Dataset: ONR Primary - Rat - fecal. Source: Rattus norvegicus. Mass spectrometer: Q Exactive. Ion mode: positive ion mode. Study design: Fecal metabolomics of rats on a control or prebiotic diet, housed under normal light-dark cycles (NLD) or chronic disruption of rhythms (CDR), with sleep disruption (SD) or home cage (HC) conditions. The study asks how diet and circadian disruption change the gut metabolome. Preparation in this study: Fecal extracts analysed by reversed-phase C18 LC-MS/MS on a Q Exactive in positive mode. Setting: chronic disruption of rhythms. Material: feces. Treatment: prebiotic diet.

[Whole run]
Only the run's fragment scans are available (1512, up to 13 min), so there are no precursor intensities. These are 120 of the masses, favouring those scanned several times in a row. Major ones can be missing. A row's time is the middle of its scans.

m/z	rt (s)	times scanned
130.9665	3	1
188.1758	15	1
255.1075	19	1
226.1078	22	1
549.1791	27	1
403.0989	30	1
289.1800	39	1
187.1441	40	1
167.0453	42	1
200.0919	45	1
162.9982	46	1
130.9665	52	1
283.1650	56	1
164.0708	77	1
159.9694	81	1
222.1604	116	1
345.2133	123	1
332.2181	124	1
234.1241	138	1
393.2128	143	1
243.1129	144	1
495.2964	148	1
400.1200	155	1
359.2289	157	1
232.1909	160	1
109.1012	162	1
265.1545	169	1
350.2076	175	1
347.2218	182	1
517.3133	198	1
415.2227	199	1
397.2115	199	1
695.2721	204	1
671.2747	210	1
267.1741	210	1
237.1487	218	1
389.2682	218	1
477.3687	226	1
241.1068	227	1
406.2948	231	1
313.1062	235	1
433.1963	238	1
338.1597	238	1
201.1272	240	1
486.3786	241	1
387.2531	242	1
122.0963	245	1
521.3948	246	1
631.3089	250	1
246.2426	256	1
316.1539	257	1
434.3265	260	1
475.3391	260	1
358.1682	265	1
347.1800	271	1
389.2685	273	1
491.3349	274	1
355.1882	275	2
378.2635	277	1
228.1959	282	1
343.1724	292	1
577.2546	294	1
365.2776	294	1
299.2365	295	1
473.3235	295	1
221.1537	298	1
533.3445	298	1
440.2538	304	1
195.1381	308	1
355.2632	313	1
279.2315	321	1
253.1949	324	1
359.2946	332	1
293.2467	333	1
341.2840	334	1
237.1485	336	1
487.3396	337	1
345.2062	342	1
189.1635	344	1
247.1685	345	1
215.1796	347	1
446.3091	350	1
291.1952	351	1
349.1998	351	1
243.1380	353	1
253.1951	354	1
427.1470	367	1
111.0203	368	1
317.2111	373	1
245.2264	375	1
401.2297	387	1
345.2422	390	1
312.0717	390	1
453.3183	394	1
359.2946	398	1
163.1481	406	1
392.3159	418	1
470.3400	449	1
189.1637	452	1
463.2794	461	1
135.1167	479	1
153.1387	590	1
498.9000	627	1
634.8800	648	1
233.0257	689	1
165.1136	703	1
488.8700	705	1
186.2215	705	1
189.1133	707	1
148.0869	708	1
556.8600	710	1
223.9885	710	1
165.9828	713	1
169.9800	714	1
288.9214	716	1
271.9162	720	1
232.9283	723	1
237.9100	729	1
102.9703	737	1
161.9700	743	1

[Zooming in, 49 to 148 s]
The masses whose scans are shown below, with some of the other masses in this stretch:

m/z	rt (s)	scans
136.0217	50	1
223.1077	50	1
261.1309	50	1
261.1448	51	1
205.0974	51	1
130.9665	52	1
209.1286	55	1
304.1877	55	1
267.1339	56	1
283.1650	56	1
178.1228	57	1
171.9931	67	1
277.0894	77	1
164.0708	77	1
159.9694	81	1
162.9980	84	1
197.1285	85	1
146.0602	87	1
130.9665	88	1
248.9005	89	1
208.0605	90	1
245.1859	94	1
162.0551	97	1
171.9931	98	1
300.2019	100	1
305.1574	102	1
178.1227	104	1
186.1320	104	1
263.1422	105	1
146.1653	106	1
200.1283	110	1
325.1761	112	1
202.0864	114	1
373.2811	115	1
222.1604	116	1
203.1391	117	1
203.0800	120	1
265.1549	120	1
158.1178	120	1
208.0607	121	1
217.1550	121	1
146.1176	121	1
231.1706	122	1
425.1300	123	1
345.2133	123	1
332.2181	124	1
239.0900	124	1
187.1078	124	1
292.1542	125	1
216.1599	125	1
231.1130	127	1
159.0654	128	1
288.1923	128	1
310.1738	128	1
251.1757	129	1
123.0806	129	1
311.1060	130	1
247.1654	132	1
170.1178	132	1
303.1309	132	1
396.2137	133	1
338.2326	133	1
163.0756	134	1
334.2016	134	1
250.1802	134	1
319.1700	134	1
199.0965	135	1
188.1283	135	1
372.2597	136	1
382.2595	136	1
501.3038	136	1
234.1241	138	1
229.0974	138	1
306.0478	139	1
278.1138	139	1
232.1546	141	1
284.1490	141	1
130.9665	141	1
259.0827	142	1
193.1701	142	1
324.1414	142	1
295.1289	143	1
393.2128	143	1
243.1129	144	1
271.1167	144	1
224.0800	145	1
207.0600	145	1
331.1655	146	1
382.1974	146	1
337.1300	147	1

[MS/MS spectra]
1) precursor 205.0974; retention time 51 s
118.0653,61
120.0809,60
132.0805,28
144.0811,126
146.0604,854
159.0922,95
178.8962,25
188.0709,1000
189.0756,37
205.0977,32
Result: C11H12N2O2, seen as [M+H]+. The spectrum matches Tryptophan, NC(Cc1c[nH]c2ccccc12)C(=O)O (MSI level 2). The spectrum does not separate it from O=C(O)CNCc1c[nH]c2ccccc12.
Annotated peaks:
118.0653 C8H8N+ (C3H5NO2 lost)
132.0805 C9H10N+ (C2H3NO2 lost)
144.0811 C10H10N+ (CH3NO2 lost)
146.0604 C9H8NO+ (C2H5NO lost)
159.0922 C10H11N2+ (CH2O2 lost)
188.0709 C11H10NO2+ (NH3 lost)
205.0977 C11H13N2O2+ (precursor)

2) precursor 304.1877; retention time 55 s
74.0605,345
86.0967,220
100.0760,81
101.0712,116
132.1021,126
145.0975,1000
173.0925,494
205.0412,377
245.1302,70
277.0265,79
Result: Ion C13H26N3O5+, likely [M+H]+ of C13H25N3O5; structure open. Likely class: Polypeptides.
Annotated peaks:
74.0605 C3H8NO+
86.0967 C5H12N+
100.0760 C5H10NO+
101.0712 C4H9N2O+
132.1021 C6H14NO2+ (C7H12N2O3 lost)
145.0975 C6H13N2O2+ (C7H13NO3 lost)
173.0925 C7H13N2O3+ (C6H13NO2 lost)
Candidates for C13H25N3O5 [M+H]+, with the chance of each:
Ala-Thr-Leu, CC(C)CC(NC(=O)C(NC(=O)C(C)N)C(C)O)C(=O)O (0.10)
Thr-Ala-Leu, CC(C)CC(NC(=O)C(C)NC(=O)C(N)C(C)O)C(=O)O (0.06)
Ala-Thr-Ile, CCC(C)C(NC(=O)C(NC(=O)C(C)N)C(C)O)C(=O)O (0.04)
other (0.80)

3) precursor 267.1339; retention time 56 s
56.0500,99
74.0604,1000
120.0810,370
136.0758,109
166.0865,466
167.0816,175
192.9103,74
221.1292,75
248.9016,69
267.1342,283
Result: Tentative: H-Thr-Phe-OH (C13H18N2O4, [M+H]+), N(C(=O)C(N)C(C)O)C(Cc1ccccc1)C(=O)O, or a close isomer. (Organic acids and derivatives / Carboxylic acids and derivatives).
Annotated peaks:
56.0500 C3H6N+
74.0604 C3H8NO+ (C10H11NO3 lost)
120.0810 C8H10N+ (C5H9NO4 lost)
136.0758 C8H10NO+ (C5H9NO3 lost)
166.0865 C9H12NO2+ (C4H7NO2 lost)
221.1292 C12H17N2O2+ (CH2O2 lost)
267.1342 C13H19N2O4+ (precursor)

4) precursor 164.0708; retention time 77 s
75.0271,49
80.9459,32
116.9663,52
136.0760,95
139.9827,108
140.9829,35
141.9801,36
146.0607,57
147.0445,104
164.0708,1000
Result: Ion formula probably C9H10NO2+.

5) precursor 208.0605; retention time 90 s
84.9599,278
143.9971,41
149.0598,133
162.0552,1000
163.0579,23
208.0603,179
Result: Ion C10H10NO4+, likely [M+H]+ of C10H9NO4; structure open.
Annotated peaks:
149.0598 C9H9O2+ (CHNO2 lost)
162.0552 C9H8NO2+ (CH2O2 lost)
208.0603 C10H10NO4+ (precursor)

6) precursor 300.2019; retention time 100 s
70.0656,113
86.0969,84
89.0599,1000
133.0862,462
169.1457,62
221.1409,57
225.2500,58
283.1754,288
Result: [M+NH4]+ of C12H26O7: Hexaethylene glycol, OCCOCCOCCOCCOCCOCCO. Likely class: Organooxygen compounds.
Annotated peaks:
89.0599 C4H9O2+
133.0862 C6H13O3+
283.1754 C12H27O7+ (NH3 lost)
Candidates for C12H26O7 [M+NH4]+, with the chance of each:
Hexaethylene glycol, OCCOCCOCCOCCOCCOCCO (0.96)
other (0.04)

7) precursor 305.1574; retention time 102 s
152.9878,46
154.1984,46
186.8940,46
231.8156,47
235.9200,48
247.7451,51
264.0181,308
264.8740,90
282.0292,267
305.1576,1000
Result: Elutes with scan 6, and together they fit one molecule, C12H26O7, as [M+NH4]+ there and [M+Na]+ here. That would make the ion C12H26NaO7+.

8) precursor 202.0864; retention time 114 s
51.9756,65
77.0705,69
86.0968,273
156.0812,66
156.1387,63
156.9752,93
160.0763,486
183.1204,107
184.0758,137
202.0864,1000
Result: Ion C12H12NO2+, likely [M+H]+ of C12H11NO2; structure open.

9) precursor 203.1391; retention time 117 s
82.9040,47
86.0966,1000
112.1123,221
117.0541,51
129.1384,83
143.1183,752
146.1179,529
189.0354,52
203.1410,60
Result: Composition C9H19N2O3+; not identified further. Likely class: Carboxylic acids and derivatives.
Annotated peaks:
86.0966 C5H12N+ (C4H7NO3 lost)
112.1123 C7H14N+ (C2H5NO3 lost)
117.0541 C5H9O3+ (C4H10N2 lost)
129.1384 C7H17N2+ (C2H2O3 lost)
143.1183 C7H15N2O+ (C2H4O2 lost)
146.1179 C7H16NO2+ (C2H3NO lost)
203.1410 C9H19N2O3+ (precursor)

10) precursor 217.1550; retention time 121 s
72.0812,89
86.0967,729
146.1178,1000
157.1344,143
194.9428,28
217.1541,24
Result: Ion C10H21N2O3+, likely [M+H]+ of C10H20N2O3; structure open. Likely class: Carboxylic acids and derivatives.
Annotated peaks:
72.0812 C4H10N+ (C6H11NO3 lost)
86.0967 C5H12N+ (C5H9NO3 lost)
146.1178 C7H16NO2+ (C3H5NO lost)
157.1344 C8H17N2O+ (C2H4O2 lost)
217.1541 C10H21N2O3+ (precursor)

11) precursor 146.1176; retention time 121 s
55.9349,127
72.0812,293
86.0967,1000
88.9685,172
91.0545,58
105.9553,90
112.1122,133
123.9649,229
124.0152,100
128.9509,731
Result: Composition C7H16NO2+; not identified further.

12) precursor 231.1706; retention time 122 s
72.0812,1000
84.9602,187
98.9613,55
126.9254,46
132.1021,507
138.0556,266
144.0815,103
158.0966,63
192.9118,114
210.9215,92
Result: Ion C11H23N2O3+, likely [M+H]+ of C11H22N2O3; structure open. This spectrum alone may not be enough to confirm it.
Annotated peaks:
72.0812 C4H10N+ (C7H13NO3 lost)
132.1021 C6H14NO2+ (C5H9NO lost)

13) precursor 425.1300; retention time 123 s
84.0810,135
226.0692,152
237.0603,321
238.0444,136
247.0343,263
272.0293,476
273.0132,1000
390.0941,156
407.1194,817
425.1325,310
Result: Formula only (level 4): C19H17FN8OS, [M+H]+.
Annotated peaks:
84.0810 C5H10N+
237.0603 C10H10FN4S+ (C9H8N4O lost)
247.0343 C12H8FN2OS+ (C7H10N6 lost)
390.0941 C19H13FN7S+ (H2O + NH3 lost)
407.1194 C19H16FN8S+ (H2O lost)
425.1325 C19H18FN8OS+ (precursor)

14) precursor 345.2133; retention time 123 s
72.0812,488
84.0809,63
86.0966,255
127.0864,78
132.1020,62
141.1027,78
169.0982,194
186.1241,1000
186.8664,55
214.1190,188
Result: Ion C15H29N4O5+, likely [M+H]+ of C15H28N4O5; structure open.
Annotated peaks:
72.0812 C4H10N+
84.0809 C5H10N+
86.0966 C5H12N+
127.0864 C6H11N2O+
132.1020 C6H14NO2+
141.1027 C7H13N2O+
169.0982 C8H13N2O2+ (C7H16N2O3 lost)
186.1241 C8H16N3O2+ (C7H13NO3 lost)
214.1190 C9H16N3O3+ (C6H13NO2 lost)
Candidates for C15H28N4O5 [M+H]+, with the chance of each:
Asn-Val-Ile, CCC(C)C(NC(=O)C(NC(=O)C(N)CC(N)=O)C(C)C)C(=O)O (0.11)
Asn-Val-Leu, CC(C)CC(NC(=O)C(NC(=O)C(N)CC(N)=O)C(C)C)C(=O)O (0.05)
other (0.84)

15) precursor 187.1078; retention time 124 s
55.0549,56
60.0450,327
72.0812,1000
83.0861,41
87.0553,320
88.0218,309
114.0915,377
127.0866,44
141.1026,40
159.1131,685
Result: Composition C8H15N2O3+; not identified further. Likely class: Carboxylic acids and derivatives.
Annotated peaks:
55.0549 C4H7+ (C4H8N2O3 lost)
60.0450 C2H6NO+ (C6H9NO2 lost)
72.0812 C4H10N+ (C4H5NO3 lost)
83.0861 C6H11+ (C2H4N2O3 lost)
87.0553 C3H7N2O+ (C5H8O2 lost)
114.0915 C6H12NO+ (C2H3NO2 lost)
127.0866 C6H11N2O+ (C2H4O2 lost)
159.1131 C7H15N2O2+ (CO lost)

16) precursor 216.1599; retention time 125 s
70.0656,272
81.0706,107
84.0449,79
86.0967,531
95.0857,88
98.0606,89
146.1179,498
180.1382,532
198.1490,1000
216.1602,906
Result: Ion C11H22NO3+, likely [M+H]+ of C11H21NO3; structure open.
Annotated peaks:
70.0656 C4H8N+ (C7H14O3 lost)
81.0706 C6H9+ (C5H13NO3 lost)
84.0449 C4H6NO+ (C7H16O2 lost)
86.0967 C5H12N+ (C6H10O3 lost)
95.0857 C7H11+ (C4H11NO3 lost)
98.0606 C5H8NO+ (C6H14O2 lost)
146.1179 C7H16NO2+ (C4H6O lost)
180.1382 C11H18NO+ (2 H2O lost)
198.1490 C11H20NO2+ (H2O lost)
216.1602 C11H22NO3+ (precursor)

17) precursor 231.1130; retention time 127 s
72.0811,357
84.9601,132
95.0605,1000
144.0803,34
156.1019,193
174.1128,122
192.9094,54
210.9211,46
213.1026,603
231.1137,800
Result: Ion C13H15N2O2+, likely [M+H]+ of C13H14N2O2; structure open.
Annotated peaks:
72.0811 C4H10N+ (C9H5NO2 lost)
95.0605 C5H7N2+ (C8H8O2 lost)
213.1026 C13H13N2O+ (H2O lost)
231.1137 C13H15N2O2+ (precursor)

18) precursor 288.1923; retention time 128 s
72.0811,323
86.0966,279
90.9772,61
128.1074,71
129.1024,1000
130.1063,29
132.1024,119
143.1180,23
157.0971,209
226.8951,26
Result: Level 3: related to the [M+H]+ ion of ValylIsoleucine, CCC(C)C(NC(=O)C(N)C(C)C)C(=O)O, with +C2H3NO (+57.0215 Da). Formula C13H25N3O4, [M+H]+. The scaffold is a hypothesis.
Annotated peaks:
72.0811 C4H10N+
86.0966 C5H12N+
129.1024 C6H13N2O+ (C7H13NO3 lost)
132.1024 C6H14NO2+ (C7H12N2O2 lost)
143.1180 C7H15N2O+ (C6H11NO3 lost)

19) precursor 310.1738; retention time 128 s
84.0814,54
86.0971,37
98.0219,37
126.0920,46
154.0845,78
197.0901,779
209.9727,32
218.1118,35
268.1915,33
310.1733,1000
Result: Appears at about the same time as scan 18, and together they fit one molecule, C13H25N3O4, as [M+H]+ there and [M+Na]+ here. That would make the ion C13H25N3NaO4+.
Annotated peaks:
84.0814 C5H10N+
86.0971 C5H12N+
98.0219 C2H5NNaO2+
126.0920 C7H12NO+ (C6H13N2NaO3 lost)
154.0845 C6H13NNaO2+ (C7H12N2O2 lost)
197.0901 C7H14N2NaO3+ (C6H11NO lost)
218.1118 C6H17N3NaO4+ (C7H8 lost)
310.1733 C13H25N3NaO4+ (precursor)

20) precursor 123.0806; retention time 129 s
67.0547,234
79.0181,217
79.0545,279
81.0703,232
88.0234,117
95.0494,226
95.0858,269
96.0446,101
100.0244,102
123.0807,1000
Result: Composition C8H11O+; not identified further.
Annotated peaks:
67.0547 C5H7+ (C3H4O lost)
79.0181 C5H3O+ (C3H8 lost)
79.0545 C6H7+ (C2H4O lost)
81.0703 C6H9+ (C2H2O lost)
95.0494 C6H7O+ (C2H4 lost)
95.0858 C7H11+ (CO lost)
123.0807 C8H11O+ (precursor)

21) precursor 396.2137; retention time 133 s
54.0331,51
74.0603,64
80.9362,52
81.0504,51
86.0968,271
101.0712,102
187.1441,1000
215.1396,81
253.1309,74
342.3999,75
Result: Ion C19H30N3O6+, likely [M+H]+ of C19H29N3O6; structure open. Likely class: Polypeptides.
Annotated peaks:
54.0331 C3H4N+
74.0603 C3H8NO+
86.0968 C5H12N+
101.0712 C4H9N2O+
187.1441 C9H19N2O2+
215.1396 C10H19N2O3+ (C9H11NO3 lost)
Candidates for C19H29N3O6 [M+H]+, with the chance of each:
Thr-Ile-Tyr, CCC(C)C(NC(=O)C(N)C(C)O)C(=O)NC(Cc1ccc(O)cc1)C(=O)O (0.07)
Thr-Leu-Tyr, CC(C)CC(NC(=O)C(N)C(C)O)C(=O)NC(Cc1ccc(O)cc1)C(=O)O (0.04)
other (0.89)

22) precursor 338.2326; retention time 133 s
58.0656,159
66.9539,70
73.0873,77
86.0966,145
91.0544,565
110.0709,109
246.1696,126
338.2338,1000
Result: Composition C19H32NO4+; not identified further. Likely class: Benzene and substituted derivatives.
Annotated peaks:
58.0656 C3H8N+
86.0966 C5H12N+
91.0544 C7H7+
246.1696 C12H24NO4+ (C7H8 lost)
338.2338 C19H32NO4+ (precursor)

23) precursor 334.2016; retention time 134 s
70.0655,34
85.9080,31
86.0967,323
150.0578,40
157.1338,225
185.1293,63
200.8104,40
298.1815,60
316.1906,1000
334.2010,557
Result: [M+H]+ of C19H27NO4, probably Drotebanol, COc1ccc2c(c1OC)C13CCN(C)C(C2)C1(O)CCC(O)C3.
Annotated peaks:
86.0967 C5H12N+
298.1815 C19H24NO2+ (2 H2O lost)
316.1906 C19H26NO3+ (H2O lost)
334.2010 C19H28NO4+ (precursor)
Candidates for C19H27NO4 [M+H]+, with the chance of each:
Drotebanol, COc1ccc2c(c1OC)C13CCN(C)C(C2)C1(O)CCC(O)C3 (0.71)
other (0.29)

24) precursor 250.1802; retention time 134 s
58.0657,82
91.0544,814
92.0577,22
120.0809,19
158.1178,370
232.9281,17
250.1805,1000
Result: Ion C15H24NO2+, likely [M]+ of C15H24NO2; structure open. Likely class: Benzene and substituted derivatives.
Annotated peaks:
58.0657 C3H8N+ (C12H16O2 lost)
91.0544 C7H7+ (C8H17NO2 lost)
158.1178 C8H16NO2+ (C7H8 lost)
250.1805 C15H24NO2+ (precursor)
Candidates for C15H24NO2 [M]+, with the chance of each:
C[N+](C)(CCCCCC(=O)O)Cc1ccccc1 (in silico) (0.23)
other (0.77)

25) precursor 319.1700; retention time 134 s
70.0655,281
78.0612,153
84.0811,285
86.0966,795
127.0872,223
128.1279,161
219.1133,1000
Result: Small ions: 127.0872 C6H11N2O+, 86.0966 C5H12N+, 84.0811 C5H10N+, 70.0655 C4H8N+. Often a marker: 86.0966 (leucine or isoleucine immonium), 84.0811 (lysine or pipecolate immonium), 70.0655 (proline immonium); isomers are possible. Formula: undetermined. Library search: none.

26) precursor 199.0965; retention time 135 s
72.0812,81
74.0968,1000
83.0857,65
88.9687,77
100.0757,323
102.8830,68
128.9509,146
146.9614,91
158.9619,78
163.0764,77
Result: Ion formula probably C10H15O4+. This ion alone may not settle the call. Some main peaks are unassigned, so the spectrum may be mixed.

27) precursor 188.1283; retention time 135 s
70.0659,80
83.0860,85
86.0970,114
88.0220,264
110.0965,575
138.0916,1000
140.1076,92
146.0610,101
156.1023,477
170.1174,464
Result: Ion C9H18NO3+, likely [M+H]+ of C9H17NO3; structure open.
Annotated peaks:
70.0659 C4H8N+ (C5H10O3 lost)
83.0860 C6H11+ (C3H7NO3 lost)
86.0970 C5H12N+ (C4H6O3 lost)
110.0965 C7H12N+ (C2H6O3 lost)
138.0916 C8H12NO+
140.1076 C8H14NO+ (CH4O2 lost)
156.1023 C8H14NO2+ (CH4O lost)
170.1174 C9H16NO2+ (H2O lost)

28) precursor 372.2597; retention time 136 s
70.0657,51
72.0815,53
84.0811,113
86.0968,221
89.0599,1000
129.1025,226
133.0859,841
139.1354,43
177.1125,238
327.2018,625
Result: Ion formula probably C16H38NO8+. Likely class: Organooxygen compounds.
Annotated peaks:
89.0599 C4H9O2+
133.0859 C6H13O3+
177.1125 C8H17O4+
327.2018 C14H31O8+ (C2H7N lost)

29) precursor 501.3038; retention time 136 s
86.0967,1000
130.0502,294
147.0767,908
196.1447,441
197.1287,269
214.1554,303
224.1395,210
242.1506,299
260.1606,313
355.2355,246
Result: Ion C22H41N6O7+, likely [M+H]+ of C22H40N6O7; structure open. Likely class: Polypeptides.
Annotated peaks:
86.0967 C5H12N+
130.0502 C5H8NO3+
147.0767 C5H11N2O3+
196.1447 C10H18N3O+
197.1287 C10H17N2O2+
214.1554 C10H20N3O2+
224.1395 C11H18N3O2+
242.1506 C11H20N3O3+
260.1606 C11H22N3O4+
355.2355 C17H31N4O4+ (C5H10N2O3 lost)
Candidates for C22H40N6O7 [M+H]+, with the chance of each:
CC(C)CC(NC(=O)C(N)CCC(N)=O)C(=O)NC(CC(C)C)C(=O)NC(CCC(N)=O)C(=O)O (in silico) (0.11)
CCC(C)C(NC(=O)C(N)CCC(N)=O)C(=O)NC(CC(C)C)C(=O)NC(CCC(N)=O)C(=O)O (in silico) (0.04)
other (0.85)

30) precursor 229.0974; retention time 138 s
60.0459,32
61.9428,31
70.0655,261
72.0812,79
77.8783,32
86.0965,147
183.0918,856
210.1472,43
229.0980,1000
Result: Ion formula probably C13H13N2O2+.
Annotated peaks:
70.0655 C4H8N+ (C9H5NO2 lost)
183.0918 C12H11N2+ (CH2O2 lost)
229.0980 C13H13N2O2+ (precursor)
Candidates for C13H12N2O2 [M+H]+, with the chance of each:
CC1=NC(C(=O)O)Cc2c1[nH]c1ccccc21 (0.32)
other (0.68)

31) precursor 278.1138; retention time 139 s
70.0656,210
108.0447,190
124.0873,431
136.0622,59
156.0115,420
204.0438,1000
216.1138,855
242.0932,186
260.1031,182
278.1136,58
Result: Composition C13H16N3O4+; not identified further. This scan alone may not settle the call.
Annotated peaks:
70.0656 C4H8N+
108.0447 C6H6NO+ (C7H10N2O3 lost)
124.0873 C6H10N3+ (C7H6O4 lost)
216.1138 C12H14N3O+ (CH2O3 lost)
242.0932 C13H12N3O2+ (2 H2O lost)
260.1031 C13H14N3O3+ (H2O lost)
278.1136 C13H16N3O4+ (precursor)

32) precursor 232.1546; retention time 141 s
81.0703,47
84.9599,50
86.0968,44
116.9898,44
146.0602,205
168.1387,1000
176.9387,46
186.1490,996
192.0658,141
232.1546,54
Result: Composition C11H22NO4+; not identified further. Likely class: Carboxylic acids and derivatives.
Annotated peaks:
81.0703 C6H9+ (C5H13NO4 lost)
86.0968 C5H12N+ (C6H10O4 lost)
168.1387 C10H18NO+ (CH2O2 + H2O lost)
186.1490 C10H20NO2+ (CH2O2 lost)
232.1546 C11H22NO4+ (precursor)

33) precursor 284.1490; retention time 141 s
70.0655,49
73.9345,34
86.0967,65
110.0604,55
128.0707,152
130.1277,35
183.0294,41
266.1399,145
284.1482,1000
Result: Ion formula probably C14H22NO5+.
Annotated peaks:
70.0655 C4H8N+
86.0967 C5H12N+ (C9H10O5 lost)
110.0604 C6H8NO+ (C8H14O4 lost)
128.0707 C6H10NO2+ (C8H12O3 lost)
183.0294 C8H7O5+ (C6H15N lost)
266.1399 C14H20NO4+ (H2O lost)
284.1482 C14H22NO5+ (precursor)

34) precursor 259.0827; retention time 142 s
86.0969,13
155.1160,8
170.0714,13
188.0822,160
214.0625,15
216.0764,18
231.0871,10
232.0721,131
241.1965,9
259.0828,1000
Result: Ion C12H11N4O3+, likely [M+H]+ of C12H10N4O3; structure open. Likely class: Pteridines and derivatives.
Annotated peaks:
170.0714 C10H8N3+ (C2H3NO3 lost)
188.0822 C10H10N3O+ (C2HNO2 lost)
216.0764 C11H10N3O2+ (HNCO lost)
231.0871 C11H11N4O2+ (CO lost)
232.0721 C11H10N3O3+ (HCN lost)
259.0828 C12H11N4O3+ (precursor)
Candidates for C12H10N4O3 [M+H]+, with the chance of each:
8-methoxy-7-methyl-1H-benzo[g]pteridine-2,4-dione, COc1cc2nc3[nH]c(=O)[nH]c(=O)c3nc2cc1C (0.10)
11-hydroxylumichrome, Cc1cc2nc3[nH]c(=O)[nH]c(=O)c3nc2cc1CO (0.07)
other (0.83)

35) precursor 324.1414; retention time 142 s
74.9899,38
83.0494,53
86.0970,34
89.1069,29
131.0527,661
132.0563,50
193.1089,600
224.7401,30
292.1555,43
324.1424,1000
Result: Small ions: 86.0970 C5H12N+, 83.0494 C5H7O+. Formula: undetermined. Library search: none.

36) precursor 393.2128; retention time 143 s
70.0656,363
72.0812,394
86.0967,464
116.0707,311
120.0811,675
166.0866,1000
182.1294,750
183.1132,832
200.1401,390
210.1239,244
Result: [M+H]+ of C19H28N4O5; a weak lead is Leu-Asn-Phe, CC(C)CC(N)C(=O)NC(CC(N)=O)C(=O)NC(Cc1ccccc1)C(=O)O or something close to it. This scan alone may not settle the call.
Annotated peaks:
70.0656 C4H8N+
72.0812 C4H10N+
86.0967 C5H12N+
116.0707 C5H10NO2+
120.0811 C8H10N+
166.0866 C9H12NO2+
182.1294 C9H16N3O+
183.1132 C9H15N2O2+
200.1401 C9H18N3O2+ (C10H11NO3 lost)
210.1239 C10H16N3O2+ (C9H13NO3 lost)

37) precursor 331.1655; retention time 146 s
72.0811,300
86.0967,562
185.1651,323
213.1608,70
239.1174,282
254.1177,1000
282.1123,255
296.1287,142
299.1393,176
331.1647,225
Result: Ion C18H23N2O4+, likely [M+H]+ of C18H22N2O4; structure open. This scan alone may not settle the call.
Annotated peaks:
72.0811 C4H10N+
86.0967 C5H12N+
239.1174 C15H15N2O+ (C3H8O3 lost)
254.1177 C16H16NO2+ (C2H7NO2 lost)
282.1123 C17H16NO3+
296.1287 C18H18NO3+ (H2O + NH3 lost)
299.1393 C17H19N2O3+ (CH4O lost)
331.1647 C18H23N2O4+ (precursor)

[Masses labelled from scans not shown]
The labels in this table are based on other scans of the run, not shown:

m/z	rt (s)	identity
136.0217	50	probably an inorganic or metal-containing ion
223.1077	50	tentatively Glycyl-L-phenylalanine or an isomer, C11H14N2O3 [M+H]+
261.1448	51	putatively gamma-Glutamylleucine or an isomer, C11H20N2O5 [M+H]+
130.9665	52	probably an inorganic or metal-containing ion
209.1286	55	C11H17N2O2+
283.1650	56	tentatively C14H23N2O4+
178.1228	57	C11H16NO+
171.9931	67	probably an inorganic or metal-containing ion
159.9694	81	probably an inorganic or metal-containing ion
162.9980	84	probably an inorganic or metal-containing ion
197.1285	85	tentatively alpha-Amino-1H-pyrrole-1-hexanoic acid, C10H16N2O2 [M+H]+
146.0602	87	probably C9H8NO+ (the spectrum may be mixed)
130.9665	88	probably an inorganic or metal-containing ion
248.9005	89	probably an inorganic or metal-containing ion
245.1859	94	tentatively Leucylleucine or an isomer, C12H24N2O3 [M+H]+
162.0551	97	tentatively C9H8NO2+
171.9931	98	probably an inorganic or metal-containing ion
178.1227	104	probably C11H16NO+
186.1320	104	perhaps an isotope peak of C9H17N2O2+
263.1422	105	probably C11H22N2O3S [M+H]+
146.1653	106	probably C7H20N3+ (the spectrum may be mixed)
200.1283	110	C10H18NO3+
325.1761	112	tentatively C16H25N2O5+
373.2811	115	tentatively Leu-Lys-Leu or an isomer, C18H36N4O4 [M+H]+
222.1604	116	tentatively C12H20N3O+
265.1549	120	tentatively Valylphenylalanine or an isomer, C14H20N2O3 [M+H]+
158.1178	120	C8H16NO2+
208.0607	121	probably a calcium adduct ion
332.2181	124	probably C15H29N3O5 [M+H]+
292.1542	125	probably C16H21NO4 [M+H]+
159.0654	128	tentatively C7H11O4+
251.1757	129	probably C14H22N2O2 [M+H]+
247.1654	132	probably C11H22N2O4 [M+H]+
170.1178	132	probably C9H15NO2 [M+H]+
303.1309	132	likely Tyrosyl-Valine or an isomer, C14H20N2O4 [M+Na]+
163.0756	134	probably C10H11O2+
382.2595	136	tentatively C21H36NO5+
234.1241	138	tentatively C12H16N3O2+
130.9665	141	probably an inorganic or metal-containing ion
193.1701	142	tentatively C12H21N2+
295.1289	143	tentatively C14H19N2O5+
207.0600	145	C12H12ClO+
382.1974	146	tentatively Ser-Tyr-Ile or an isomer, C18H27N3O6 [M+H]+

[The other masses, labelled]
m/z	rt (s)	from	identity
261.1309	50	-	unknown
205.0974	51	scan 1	putatively Tryptophan or an isomer, C11H12N2O2 [M+H]+
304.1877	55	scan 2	probably C13H25N3O5 [M+H]+
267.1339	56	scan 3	tentatively H-Thr-Phe-OH or an isomer, C13H18N2O4 [M+H]+
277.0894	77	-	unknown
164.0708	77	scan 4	tentatively C9H10NO2+
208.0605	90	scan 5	probably C10H9NO4 [M+H]+
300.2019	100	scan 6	Hexaethylene glycol, C12H26O7 [M+NH4]+, usually a lab contaminant
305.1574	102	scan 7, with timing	probably [M+Na]+ of the molecule that gives 300.2019 (Hexaethylene glycol), usually a lab contaminant
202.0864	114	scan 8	probably C12H11NO2 [M+H]+
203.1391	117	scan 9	C9H19N2O3+
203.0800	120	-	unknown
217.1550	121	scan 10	probably C10H20N2O3 [M+H]+
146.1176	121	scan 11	probably C7H16NO2+
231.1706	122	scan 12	probably C11H22N2O3 [M+H]+
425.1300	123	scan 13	probably C19H17FN8OS [M+H]+
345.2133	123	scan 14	probably C15H28N4O5 [M+H]+
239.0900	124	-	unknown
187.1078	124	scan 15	C8H15N2O3+
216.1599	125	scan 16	probably C11H21NO3 [M+H]+
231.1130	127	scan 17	probably C13H14N2O2 [M+H]+
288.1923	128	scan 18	probably C13H25N3O4 [M+H]+
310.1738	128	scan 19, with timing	probably [M+Na]+ of the molecule that gives 288.1923 (C13H25N3O4)
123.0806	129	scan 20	C8H11O+
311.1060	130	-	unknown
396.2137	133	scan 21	probably C19H29N3O6 [M+H]+
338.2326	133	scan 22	C19H32NO4+
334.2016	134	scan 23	likely Drotebanol, C19H27NO4 [M+H]+
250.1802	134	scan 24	probably C15H24NO2 [M]+
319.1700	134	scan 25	unknown
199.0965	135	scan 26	tentatively C10H15O4+ (the spectrum may be mixed)
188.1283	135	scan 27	probably C9H17NO3 [M+H]+
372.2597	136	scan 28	tentatively C16H38NO8+
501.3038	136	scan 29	probably C22H40N6O7 [M+H]+
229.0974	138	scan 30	tentatively C13H13N2O2+
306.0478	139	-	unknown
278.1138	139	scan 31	probably C13H16N3O4+
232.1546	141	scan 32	C11H22NO4+
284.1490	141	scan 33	tentatively C14H22NO5+
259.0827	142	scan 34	probably C12H10N4O3 [M+H]+
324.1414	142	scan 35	unknown
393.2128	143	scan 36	tentatively Leu-Asn-Phe or an isomer, C19H28N4O5 [M+H]+
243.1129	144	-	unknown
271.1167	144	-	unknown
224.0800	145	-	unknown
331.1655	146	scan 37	probably C18H22N2O4 [M+H]+
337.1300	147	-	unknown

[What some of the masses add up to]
- At 100 s, 2 masses probably come from one molecule, Hexaethylene glycol (C12H26O7), usually a lab contaminant: 300.2019 [M+NH4]+ and 305.1574 [M+Na]+.
- At 128 s, 2 masses probably come from one molecule, C13H25N3O4: 288.1923 [M+H]+ and 310.1738 [M+Na]+.